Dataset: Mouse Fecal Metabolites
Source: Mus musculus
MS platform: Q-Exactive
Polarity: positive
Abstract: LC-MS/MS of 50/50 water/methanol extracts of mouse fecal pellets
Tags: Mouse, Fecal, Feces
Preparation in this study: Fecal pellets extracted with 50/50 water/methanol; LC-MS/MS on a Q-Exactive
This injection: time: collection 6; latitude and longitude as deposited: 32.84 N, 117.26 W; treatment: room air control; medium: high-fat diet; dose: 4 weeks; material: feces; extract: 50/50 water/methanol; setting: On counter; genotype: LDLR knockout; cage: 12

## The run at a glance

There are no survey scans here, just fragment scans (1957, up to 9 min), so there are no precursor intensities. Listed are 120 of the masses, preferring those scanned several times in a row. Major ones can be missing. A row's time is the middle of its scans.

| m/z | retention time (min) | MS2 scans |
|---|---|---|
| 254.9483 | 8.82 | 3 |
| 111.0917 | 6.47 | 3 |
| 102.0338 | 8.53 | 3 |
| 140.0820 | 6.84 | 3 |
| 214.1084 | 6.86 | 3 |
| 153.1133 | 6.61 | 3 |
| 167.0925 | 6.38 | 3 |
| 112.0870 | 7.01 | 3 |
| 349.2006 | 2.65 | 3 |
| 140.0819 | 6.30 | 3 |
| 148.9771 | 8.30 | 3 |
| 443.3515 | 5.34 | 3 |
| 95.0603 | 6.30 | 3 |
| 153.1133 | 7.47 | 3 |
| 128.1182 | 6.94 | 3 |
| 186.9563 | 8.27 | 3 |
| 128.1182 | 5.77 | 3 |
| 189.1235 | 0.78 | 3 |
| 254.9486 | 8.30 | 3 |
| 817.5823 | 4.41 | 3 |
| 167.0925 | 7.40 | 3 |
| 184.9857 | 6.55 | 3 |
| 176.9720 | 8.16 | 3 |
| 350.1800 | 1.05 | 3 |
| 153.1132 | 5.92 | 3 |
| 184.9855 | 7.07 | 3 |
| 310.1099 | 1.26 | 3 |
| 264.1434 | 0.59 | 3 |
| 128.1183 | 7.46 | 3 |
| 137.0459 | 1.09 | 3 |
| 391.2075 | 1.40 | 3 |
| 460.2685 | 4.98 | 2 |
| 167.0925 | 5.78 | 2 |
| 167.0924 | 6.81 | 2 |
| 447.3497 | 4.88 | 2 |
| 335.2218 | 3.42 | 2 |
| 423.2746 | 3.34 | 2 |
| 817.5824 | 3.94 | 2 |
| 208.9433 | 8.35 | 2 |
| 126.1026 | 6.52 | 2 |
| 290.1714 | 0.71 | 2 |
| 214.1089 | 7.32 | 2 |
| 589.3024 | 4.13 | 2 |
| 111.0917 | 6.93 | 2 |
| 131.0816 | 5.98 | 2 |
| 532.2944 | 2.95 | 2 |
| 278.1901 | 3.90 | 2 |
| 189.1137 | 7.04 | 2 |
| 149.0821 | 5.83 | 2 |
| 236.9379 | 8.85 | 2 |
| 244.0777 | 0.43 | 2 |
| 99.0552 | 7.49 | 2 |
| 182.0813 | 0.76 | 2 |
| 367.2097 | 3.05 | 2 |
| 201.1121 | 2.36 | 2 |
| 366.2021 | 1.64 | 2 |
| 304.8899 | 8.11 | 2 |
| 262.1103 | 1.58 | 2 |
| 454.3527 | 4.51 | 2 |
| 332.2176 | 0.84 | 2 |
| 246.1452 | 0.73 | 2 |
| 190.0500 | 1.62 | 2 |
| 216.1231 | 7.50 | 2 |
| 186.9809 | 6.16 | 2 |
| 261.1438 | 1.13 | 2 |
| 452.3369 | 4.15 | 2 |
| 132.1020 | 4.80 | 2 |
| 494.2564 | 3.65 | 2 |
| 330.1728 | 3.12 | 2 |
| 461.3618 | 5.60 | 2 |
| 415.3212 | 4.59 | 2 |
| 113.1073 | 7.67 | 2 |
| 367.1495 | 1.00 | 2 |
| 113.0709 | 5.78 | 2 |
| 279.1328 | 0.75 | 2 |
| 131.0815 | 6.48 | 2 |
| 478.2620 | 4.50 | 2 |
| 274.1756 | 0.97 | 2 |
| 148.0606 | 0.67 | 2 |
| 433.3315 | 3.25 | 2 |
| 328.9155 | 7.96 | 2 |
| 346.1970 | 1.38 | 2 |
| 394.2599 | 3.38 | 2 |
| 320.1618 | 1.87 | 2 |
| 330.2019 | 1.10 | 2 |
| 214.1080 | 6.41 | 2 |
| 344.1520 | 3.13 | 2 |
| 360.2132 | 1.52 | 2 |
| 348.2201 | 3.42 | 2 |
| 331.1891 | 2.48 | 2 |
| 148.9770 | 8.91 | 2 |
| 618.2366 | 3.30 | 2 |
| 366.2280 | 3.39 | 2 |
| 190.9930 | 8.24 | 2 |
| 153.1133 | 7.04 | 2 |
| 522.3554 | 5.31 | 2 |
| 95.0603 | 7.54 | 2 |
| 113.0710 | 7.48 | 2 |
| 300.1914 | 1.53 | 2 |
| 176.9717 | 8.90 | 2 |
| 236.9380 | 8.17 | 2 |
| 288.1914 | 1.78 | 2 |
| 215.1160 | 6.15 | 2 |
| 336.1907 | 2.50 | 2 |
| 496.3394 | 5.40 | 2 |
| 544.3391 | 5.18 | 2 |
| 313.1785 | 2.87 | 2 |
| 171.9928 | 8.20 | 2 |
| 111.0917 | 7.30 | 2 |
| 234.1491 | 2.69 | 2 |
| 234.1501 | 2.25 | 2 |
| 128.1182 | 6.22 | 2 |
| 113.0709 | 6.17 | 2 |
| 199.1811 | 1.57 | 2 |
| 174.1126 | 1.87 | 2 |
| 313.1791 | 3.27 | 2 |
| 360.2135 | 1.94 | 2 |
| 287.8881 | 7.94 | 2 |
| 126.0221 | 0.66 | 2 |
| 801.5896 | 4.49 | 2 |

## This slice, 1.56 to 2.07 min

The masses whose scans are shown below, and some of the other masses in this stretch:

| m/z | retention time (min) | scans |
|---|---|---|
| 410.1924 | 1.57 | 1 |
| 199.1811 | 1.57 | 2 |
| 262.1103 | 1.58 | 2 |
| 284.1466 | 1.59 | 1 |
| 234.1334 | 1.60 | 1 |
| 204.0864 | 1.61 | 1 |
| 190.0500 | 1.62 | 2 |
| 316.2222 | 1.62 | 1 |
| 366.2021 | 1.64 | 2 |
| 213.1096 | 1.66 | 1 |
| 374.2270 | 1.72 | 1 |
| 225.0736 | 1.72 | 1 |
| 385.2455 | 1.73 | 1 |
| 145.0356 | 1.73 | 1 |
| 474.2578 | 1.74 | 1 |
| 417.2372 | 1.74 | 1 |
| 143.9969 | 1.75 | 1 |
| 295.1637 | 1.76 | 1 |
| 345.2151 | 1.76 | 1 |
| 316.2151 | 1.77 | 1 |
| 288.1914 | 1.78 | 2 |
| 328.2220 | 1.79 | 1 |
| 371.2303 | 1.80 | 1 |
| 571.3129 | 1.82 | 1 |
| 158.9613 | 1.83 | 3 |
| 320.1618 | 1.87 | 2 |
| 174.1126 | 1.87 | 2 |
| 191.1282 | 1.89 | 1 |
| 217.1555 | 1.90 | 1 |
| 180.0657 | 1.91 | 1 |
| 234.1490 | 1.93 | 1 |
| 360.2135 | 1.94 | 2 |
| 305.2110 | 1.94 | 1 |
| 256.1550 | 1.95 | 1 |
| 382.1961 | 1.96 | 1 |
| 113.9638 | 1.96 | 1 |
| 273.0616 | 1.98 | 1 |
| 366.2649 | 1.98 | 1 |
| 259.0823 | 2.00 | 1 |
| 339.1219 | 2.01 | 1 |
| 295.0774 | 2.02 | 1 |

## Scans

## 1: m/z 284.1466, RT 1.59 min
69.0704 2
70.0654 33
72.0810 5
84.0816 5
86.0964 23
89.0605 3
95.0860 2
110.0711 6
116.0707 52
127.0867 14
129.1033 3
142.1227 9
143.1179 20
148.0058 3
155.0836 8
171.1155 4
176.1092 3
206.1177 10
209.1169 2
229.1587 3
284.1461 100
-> By mass alone: 116.0707 C5H10NO2+, 89.0605 C4H9O2+, 86.0964 C5H12N+, 84.0816 C5H10N+, 72.0810 C4H10N+, 70.0654 C4H8N+. No formula scored well. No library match.

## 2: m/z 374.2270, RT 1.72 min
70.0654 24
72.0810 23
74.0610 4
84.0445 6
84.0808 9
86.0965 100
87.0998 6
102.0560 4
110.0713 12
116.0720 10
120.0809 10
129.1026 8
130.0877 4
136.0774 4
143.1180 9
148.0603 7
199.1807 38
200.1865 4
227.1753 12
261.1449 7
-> [M+H]+ of C17H31N3O6; a weak lead is Ile-Ile-Glu, CCC(C)C(N)C(=O)NC(C(=O)NC(CCC(=O)O)C(=O)O)C(C)CC or something close to it.
Peak assignments:
  m/z 261.1449 C11H21N2O5+
  m/z 227.1753 C12H23N2O2+
  m/z 199.1807 C11H23N2O+
  m/z 148.0603 C5H10NO4+
  m/z 143.1180 C7H15N2O+
  m/z 129.1026 C6H13N2O+
  m/z 120.0809 C8H10N+
  m/z 110.0713 C5H8N3+
  m/z 102.0560 C4H8NO2+
  m/z 86.0965 C5H12N+
  m/z 84.0808 C5H10N+
  m/z 84.0445 C4H6NO+
  m/z 72.0810 C4H10N+
  m/z 70.0654 C4H8N+
Candidates for C17H31N3O6 [M+H]+, with the chance of each:
  Ile-Ile-Glu, CCC(C)C(N)C(=O)NC(C(=O)NC(CCC(=O)O)C(=O)O)C(C)CC, p=16%
  Leu-Leu-Glu, CC(C)CC(N)C(=O)NC(CC(C)C)C(=O)NC(CCC(=O)O)C(=O)O, p=10%
  Ile-Leu-Glu, CCC(C)C(N)C(=O)NC(CC(C)C)C(=O)NC(CCC(=O)O)C(=O)O, p=7%
  Leu-Ile-Glu, CCC(C)C(NC(=O)C(N)CC(C)C)C(=O)NC(CCC(=O)O)C(=O)O, p=5%
  something else, p=62%

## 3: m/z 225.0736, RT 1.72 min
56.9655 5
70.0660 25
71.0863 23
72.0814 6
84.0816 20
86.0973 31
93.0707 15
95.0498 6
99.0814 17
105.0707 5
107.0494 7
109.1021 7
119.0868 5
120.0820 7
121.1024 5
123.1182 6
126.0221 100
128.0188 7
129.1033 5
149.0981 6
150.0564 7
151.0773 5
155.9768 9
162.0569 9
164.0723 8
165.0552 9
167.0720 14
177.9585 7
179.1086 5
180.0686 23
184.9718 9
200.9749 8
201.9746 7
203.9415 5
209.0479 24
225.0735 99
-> By mass alone: 99.0814 C6H11O+, 95.0498 C6H7O+, 93.0707 C7H9+, 72.0814 C4H10N+, 71.0863 C5H11+, 70.0660 C4H8N+. No formula scored well. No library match.

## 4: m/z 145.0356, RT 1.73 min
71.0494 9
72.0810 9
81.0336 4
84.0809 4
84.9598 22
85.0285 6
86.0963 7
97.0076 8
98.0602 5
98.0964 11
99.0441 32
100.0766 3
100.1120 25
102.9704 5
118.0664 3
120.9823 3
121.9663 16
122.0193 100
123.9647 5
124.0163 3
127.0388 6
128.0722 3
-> By mass alone: 85.0285 C4H5O2+. No formula scored well. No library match.

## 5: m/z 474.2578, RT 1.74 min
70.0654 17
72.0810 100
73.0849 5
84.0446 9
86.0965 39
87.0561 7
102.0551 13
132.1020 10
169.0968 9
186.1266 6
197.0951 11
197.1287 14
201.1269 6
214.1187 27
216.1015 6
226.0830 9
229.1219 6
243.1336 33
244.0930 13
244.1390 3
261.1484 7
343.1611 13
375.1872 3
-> C20H36N5O8+; most likely C20H35N5O8 as [M+H]+. No structure assigned. A better scan would help confirm this.
Peak assignments:
  m/z 343.1611 C14H23N4O6+
  m/z 261.1484 C16H21O3+
  m/z 244.0930 C9H14N3O5+
  m/z 243.1336 C11H19N2O4+
  m/z 229.1219 C15H17O2+
  m/z 226.0830 C9H12N3O4+
  m/z 216.1015 C13H14NO2+
  m/z 214.1187 C9H16N3O3+
  m/z 201.1269 C14H17O+
  m/z 197.1287 C10H17N2O2+
  m/z 197.0951 C14H13O+
  m/z 186.1266 C13H16N+
  m/z 169.0968 C8H13N2O2+
  m/z 132.1020 C6H14NO2+
  m/z 102.0551 C4H8NO2+
  m/z 87.0561 C3H7N2O+
  m/z 86.0965 C5H12N+
  m/z 84.0446 C4H6NO+
  m/z 72.0810 C4H10N+
  m/z 70.0654 C4H8N+

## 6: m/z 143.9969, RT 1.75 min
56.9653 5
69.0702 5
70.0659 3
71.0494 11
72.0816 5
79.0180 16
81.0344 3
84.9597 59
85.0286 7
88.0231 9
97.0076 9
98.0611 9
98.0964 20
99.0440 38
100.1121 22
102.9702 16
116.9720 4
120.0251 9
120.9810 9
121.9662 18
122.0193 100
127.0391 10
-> Reads as inorganic or metal-containing ion. A better scan would help confirm this.

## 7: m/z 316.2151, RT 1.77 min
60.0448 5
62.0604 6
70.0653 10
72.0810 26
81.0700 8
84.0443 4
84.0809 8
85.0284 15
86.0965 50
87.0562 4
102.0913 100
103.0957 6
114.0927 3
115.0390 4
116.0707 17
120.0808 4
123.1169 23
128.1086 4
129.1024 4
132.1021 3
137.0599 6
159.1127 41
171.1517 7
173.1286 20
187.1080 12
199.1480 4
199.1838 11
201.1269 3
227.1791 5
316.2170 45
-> By mass alone: 123.1169 C9H15+, 116.0707 C5H10NO2+, 86.0965 C5H12N+, 85.0284 C4H5O2+, 84.0809 C5H10N+, 81.0700 C6H9+, 72.0810 C4H10N+, 70.0653 C4H8N+, 62.0604 C2H8NO+. No formula scored well. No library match.

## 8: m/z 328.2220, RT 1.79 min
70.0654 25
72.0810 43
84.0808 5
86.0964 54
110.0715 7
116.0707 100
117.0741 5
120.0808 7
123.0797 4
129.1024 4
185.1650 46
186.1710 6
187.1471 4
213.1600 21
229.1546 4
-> C16H30N3O4+; most likely C16H29N3O4 as [M+H]+. No structure assigned. Likely class: Carboxylic acids and derivatives.
Peak assignments:
  m/z 213.1600 C11H21N2O2+
  m/z 187.1471 C14H19+
  m/z 185.1650 C10H21N2O+
  m/z 120.0808 C8H10N+
  m/z 116.0707 C5H10NO2+
  m/z 110.0715 C5H8N3+
  m/z 86.0964 C5H12N+
  m/z 84.0808 C5H10N+
  m/z 72.0810 C4H10N+
  m/z 70.0654 C4H8N+
Candidates for C16H29N3O4 [M+H]+, with the chance of each:
  Ile-Val-Pro, CCC(C)C(N)C(=O)NC(C(=O)N1CCCC1C(=O)O)C(C)C, p=10%
  Val-Ile-Pro, CCC(C)C(NC(=O)C(N)C(C)C)C(=O)N1CCCC1C(=O)O, p=8%
  Leu-Val-Pro, CC(C)CC(N)C(=O)NC(C(=O)N1CCCC1C(=O)O)C(C)C, p=6%
  Val-Leu-Pro, CC(C)CC(NC(=O)C(N)C(C)C)C(=O)N1CCCC1C(=O)O, p=4%
  something else, p=72%

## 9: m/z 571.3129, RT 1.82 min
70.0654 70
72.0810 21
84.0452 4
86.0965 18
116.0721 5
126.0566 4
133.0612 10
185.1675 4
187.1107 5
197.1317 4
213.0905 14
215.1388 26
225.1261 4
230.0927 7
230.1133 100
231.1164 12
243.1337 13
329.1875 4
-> By mass alone: 86.0965 C5H12N+, 72.0810 C4H10N+, 70.0654 C4H8N+. No formula scored well. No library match.

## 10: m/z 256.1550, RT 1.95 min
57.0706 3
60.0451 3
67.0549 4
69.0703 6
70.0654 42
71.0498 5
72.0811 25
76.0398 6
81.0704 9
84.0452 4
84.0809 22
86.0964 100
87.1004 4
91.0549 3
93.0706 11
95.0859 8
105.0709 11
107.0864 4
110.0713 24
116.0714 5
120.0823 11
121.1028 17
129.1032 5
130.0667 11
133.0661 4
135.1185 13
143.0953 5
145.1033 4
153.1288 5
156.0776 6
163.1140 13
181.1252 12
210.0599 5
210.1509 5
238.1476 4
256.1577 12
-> Ranked ion formulas (unconfirmed): C13H22NO4+, score 0.87. Top candidate: [M+H]+ of C13H21NO4. Assuming C13H22NO4+: assigned ions: 116.0714 C5H10NO2+, 105.0709 C8H9+, 95.0859 C7H11+, 93.0706 C7H9+, 86.0964 C5H12N+, 84.0809 C5H10N+, 84.0452 C4H6NO+, 81.0704 C6H9+, 76.0398 C2H6NO2+, 72.0811 C4H10N+, 71.0498 C4H7O+, 70.0654 C4H8N+, 69.0703 C5H9+. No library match.

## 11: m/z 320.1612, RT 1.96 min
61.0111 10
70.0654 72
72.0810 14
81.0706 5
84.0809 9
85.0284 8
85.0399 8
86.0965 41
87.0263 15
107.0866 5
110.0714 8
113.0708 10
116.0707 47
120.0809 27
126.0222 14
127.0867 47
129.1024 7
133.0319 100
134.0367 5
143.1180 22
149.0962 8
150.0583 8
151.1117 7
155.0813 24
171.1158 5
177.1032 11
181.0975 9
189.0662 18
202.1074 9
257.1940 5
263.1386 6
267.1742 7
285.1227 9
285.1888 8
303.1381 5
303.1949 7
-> Ion formula probably C13H26N3O4S+.
Peak assignments:
  m/z 303.1381 C13H23N2O4S+ (NH3 lost)
  m/z 202.1074 C9H16NO4+
  m/z 181.0975 C9H13N2O2+
  m/z 177.1032 C10H13N2O+
  m/z 155.0813 C7H11N2O2+
  m/z 151.1117 C10H15O+
  m/z 150.0583 C5H12NO2S+
  m/z 149.0962 C10H13O+
  m/z 143.1180 C7H15N2O+
  m/z 133.0319 C5H9O2S+
  m/z 129.1024 C6H13N2O+
  m/z 127.0867 C6H11N2O+
  m/z 126.0222 C2H8NO3S+
  m/z 120.0809 C8H10N+
  m/z 116.0707 C5H10NO2+
  m/z 113.0708 C5H9N2O+
  m/z 110.0714 C5H8N3+
  m/z 107.0866 C8H11+
  m/z 87.0263 C4H7S+
  m/z 86.0965 C5H12N+
  m/z 85.0399 C3H5N2O+
  m/z 85.0284 C4H5O2+
  m/z 84.0809 C5H10N+
  m/z 81.0706 C6H9+
  m/z 72.0810 C4H10N+
  m/z 70.0654 C4H8N+
  m/z 61.0111 C2H5S+

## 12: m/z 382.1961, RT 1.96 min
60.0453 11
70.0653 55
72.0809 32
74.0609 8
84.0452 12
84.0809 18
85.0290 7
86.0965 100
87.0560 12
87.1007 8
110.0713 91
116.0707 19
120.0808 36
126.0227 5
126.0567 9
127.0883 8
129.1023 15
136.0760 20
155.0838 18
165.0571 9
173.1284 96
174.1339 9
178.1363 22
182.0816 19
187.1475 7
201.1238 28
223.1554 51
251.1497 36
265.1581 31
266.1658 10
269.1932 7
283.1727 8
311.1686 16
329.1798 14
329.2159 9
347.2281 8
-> C18H28N3O6+; most likely C18H27N3O6 as [M+H]+. No structure assigned. Likely class: Polypeptides.
Peak assignments:
  m/z 266.1658 C17H20N3+
  m/z 265.1581 C17H19N3+•
  m/z 251.1497 C11H23O6+
  m/z 223.1554 C10H23O5+
  m/z 201.1238 C9H17N2O3+
  m/z 187.1475 C14H19+
  m/z 182.0816 C9H12NO3+
  m/z 178.1363 C12H18O+•
  m/z 173.1284 C8H17N2O2+
  m/z 136.0760 C8H10NO+
  m/z 129.1023 C6H13N2O+
  m/z 120.0808 C8H10N+
  m/z 116.0707 C5H10NO2+
  m/z 110.0713 C5H8N3+
  m/z 87.0560 C3H7N2O+
  m/z 86.0965 C5H12N+
  m/z 85.0290 C4H5O2+
  m/z 84.0809 C5H10N+
  m/z 84.0452 C4H6NO+
  m/z 74.0609 C3H8NO+
  m/z 72.0809 C4H10N+
  m/z 70.0653 C4H8N+
  m/z 60.0453 C2H6NO+

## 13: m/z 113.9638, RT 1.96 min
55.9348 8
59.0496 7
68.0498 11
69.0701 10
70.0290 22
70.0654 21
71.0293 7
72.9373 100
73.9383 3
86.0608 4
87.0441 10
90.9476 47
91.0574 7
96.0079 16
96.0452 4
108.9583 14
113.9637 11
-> Probably not a sample metabolite as such: iron adduct ion, FeC2H4NO+.

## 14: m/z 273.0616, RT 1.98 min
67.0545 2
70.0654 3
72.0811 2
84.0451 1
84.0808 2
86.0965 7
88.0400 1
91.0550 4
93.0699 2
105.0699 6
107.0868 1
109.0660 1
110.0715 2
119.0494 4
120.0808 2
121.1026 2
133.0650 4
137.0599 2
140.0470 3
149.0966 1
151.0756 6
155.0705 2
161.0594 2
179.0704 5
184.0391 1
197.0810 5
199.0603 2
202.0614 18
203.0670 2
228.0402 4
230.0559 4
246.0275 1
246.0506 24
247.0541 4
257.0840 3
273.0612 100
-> C12H9N4O4+; most likely C12H8N4O4 as [M+H]+. No structure assigned. Likely class: Pteridines and derivatives. A better scan would help confirm this.
Peak assignments:
  m/z 273.0612 C12H9N4O4+ precursor
  m/z 246.0506 C11H8N3O4+ (HCN lost)
  m/z 230.0559 C11H8N3O3+ (HNCO lost)
  m/z 228.0402 C11H6N3O3+ (CH3NO lost)
  m/z 202.0614 C10H8N3O2+ (C2HNO2 lost)
  m/z 199.0603 C10H7N4O+ (C2H2O3 lost)
  m/z 184.0391 C11H6NO2+ (CH3N3O2 lost)
  m/z 161.0594 C10H9O2+
  m/z 133.0650 C9H9O+
  m/z 119.0494 C8H7O+
Candidates for C12H8N4O4 [M+H]+, with the chance of each:
  5-methyl-[1,3]benzodioxolo[5,6-g]pteridine-7,9-dione, Cn1c2nc(=O)[nH]c(=O)c-2nc2cc3c(cc21)OCO3, p=9%
  7-methyl-2,4-dioxo-1H-benzo[g]pteridine-8-carboxylic acid, Cc1cc2nc3c(=O)[nH]c(=O)[nH]c3nc2cc1C(=O)O, p=6%
  8-methyl-2,4-dioxo-1H-benzo[g]pteridine-7-carboxylic acid, Cc1cc2nc3[nH]c(=O)[nH]c(=O)c3nc2cc1C(=O)O, p=6%
  something else, p=79%

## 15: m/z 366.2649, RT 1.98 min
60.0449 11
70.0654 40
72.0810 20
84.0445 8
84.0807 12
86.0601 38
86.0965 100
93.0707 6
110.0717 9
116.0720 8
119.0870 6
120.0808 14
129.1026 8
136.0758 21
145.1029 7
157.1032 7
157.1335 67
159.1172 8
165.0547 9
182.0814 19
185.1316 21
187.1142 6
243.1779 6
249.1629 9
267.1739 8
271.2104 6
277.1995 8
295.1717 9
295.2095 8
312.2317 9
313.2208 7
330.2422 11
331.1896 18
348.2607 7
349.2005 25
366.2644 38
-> Losses from the precursor: 2 H2O to 330.2422. By mass alone: 159.1172 C12H15+, 120.0808 C8H10N+, 93.0707 C7H9+, 86.0965 C5H12N+, 86.0601 C4H8NO+, 84.0807 C5H10N+, 84.0445 C4H6NO+, 72.0810 C4H10N+, 70.0654 C4H8N+, 60.0449 C2H6NO+. No formula scored well. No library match.

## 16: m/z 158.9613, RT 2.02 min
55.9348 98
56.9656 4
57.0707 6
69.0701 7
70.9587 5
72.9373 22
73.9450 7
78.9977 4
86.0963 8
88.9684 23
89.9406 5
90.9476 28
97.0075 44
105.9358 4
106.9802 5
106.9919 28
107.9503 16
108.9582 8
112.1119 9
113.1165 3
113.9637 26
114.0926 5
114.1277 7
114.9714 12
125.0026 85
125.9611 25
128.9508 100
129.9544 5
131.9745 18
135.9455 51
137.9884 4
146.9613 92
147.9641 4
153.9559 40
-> Reads as salt cluster ion.

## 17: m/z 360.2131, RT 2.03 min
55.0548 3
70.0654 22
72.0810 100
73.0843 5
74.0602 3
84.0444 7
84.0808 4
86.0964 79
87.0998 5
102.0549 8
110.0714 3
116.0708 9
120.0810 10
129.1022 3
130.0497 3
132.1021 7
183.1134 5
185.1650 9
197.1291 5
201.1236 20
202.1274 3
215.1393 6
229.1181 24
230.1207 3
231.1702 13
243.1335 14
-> C16H30N3O6+; most likely C16H29N3O6 as [M+H]+. No structure assigned.
Peak assignments:
  m/z 243.1335 C11H19N2O4+
  m/z 231.1702 C11H23N2O3+
  m/z 229.1181 C10H17N2O4+
  m/z 215.1393 C10H19N2O3+
  m/z 201.1236 C9H17N2O3+
  m/z 197.1291 C10H17N2O2+
  m/z 185.1650 C10H21N2O+
  m/z 183.1134 C9H15N2O2+
  m/z 132.1021 C6H14NO2+
  m/z 120.0810 C8H10N+
  m/z 116.0708 C5H10NO2+
  m/z 102.0549 C4H8NO2+
  m/z 86.0964 C5H12N+
  m/z 84.0808 C5H10N+
  m/z 84.0444 C4H6NO+
  m/z 72.0810 C4H10N+
  m/z 70.0654 C4H8N+
Candidates for C16H29N3O6 [M+H]+, with the chance of each:
  Val-Glu-Ile, CCC(C)C(NC(=O)C(CCC(=O)O)NC(=O)C(N)C(C)C)C(=O)O, p=7%
  Glu-Val-Ile, CCC(C)C(NC(=O)C(NC(=O)C(N)CCC(=O)O)C(C)C)C(=O)O, p=3%
  something else, p=90%

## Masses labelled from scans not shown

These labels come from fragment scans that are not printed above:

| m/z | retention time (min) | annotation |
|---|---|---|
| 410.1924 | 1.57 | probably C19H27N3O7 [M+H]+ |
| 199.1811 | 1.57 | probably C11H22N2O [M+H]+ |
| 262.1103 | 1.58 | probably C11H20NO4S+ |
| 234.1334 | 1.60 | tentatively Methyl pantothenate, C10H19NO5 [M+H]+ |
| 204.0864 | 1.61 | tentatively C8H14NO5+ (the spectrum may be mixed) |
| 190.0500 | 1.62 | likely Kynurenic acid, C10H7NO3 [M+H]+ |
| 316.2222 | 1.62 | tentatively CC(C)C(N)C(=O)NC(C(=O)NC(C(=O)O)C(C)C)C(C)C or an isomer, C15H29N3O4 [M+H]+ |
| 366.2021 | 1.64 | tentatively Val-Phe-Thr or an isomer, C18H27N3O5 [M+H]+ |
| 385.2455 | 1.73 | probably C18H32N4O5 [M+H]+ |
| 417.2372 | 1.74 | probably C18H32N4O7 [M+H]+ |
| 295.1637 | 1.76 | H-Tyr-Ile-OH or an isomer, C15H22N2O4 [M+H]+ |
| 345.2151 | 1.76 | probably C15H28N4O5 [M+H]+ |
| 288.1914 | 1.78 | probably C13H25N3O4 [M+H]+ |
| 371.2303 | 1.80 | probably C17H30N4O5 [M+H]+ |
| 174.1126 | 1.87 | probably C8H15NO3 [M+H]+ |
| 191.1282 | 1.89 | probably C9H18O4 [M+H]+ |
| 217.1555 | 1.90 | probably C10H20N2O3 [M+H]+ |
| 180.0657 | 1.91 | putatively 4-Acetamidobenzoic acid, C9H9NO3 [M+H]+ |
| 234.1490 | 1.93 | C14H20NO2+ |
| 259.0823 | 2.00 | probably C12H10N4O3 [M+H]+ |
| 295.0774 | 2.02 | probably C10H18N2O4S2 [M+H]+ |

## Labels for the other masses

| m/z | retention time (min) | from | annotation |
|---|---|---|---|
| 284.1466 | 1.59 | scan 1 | not assigned |
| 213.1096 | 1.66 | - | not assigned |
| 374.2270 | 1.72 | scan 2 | tentatively Ile-Ile-Glu or an isomer, C17H31N3O6 [M+H]+ |
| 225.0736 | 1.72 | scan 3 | not assigned |
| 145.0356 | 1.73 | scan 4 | not assigned |
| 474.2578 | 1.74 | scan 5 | probably C20H35N5O8 [M+H]+ |
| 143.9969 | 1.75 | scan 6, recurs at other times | probably an inorganic or metal-containing ion (perhaps background, or a peak's tail) |
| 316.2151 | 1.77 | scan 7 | not assigned |
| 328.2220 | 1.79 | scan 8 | probably C16H29N3O4 [M+H]+ |
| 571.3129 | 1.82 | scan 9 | not assigned |
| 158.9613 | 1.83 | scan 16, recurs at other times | probably a salt cluster ion (perhaps background, or a peak's tail) |
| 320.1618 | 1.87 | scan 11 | tentatively C13H26N3O4S+ |
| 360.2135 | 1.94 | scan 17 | probably C16H29N3O6 [M+H]+ |
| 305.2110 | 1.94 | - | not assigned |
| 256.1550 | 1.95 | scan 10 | not assigned |
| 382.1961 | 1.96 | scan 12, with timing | probably C18H27N3O6 [M+H]+, though it may just be [M+Na]+ of the molecule that gives 360.2135 (C16H29N3O6) |
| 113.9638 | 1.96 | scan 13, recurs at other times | probably an iron adduct ion (perhaps background, or a peak's tail) |
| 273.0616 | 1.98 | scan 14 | probably C12H8N4O4 [M+H]+ |
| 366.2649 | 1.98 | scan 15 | not assigned |
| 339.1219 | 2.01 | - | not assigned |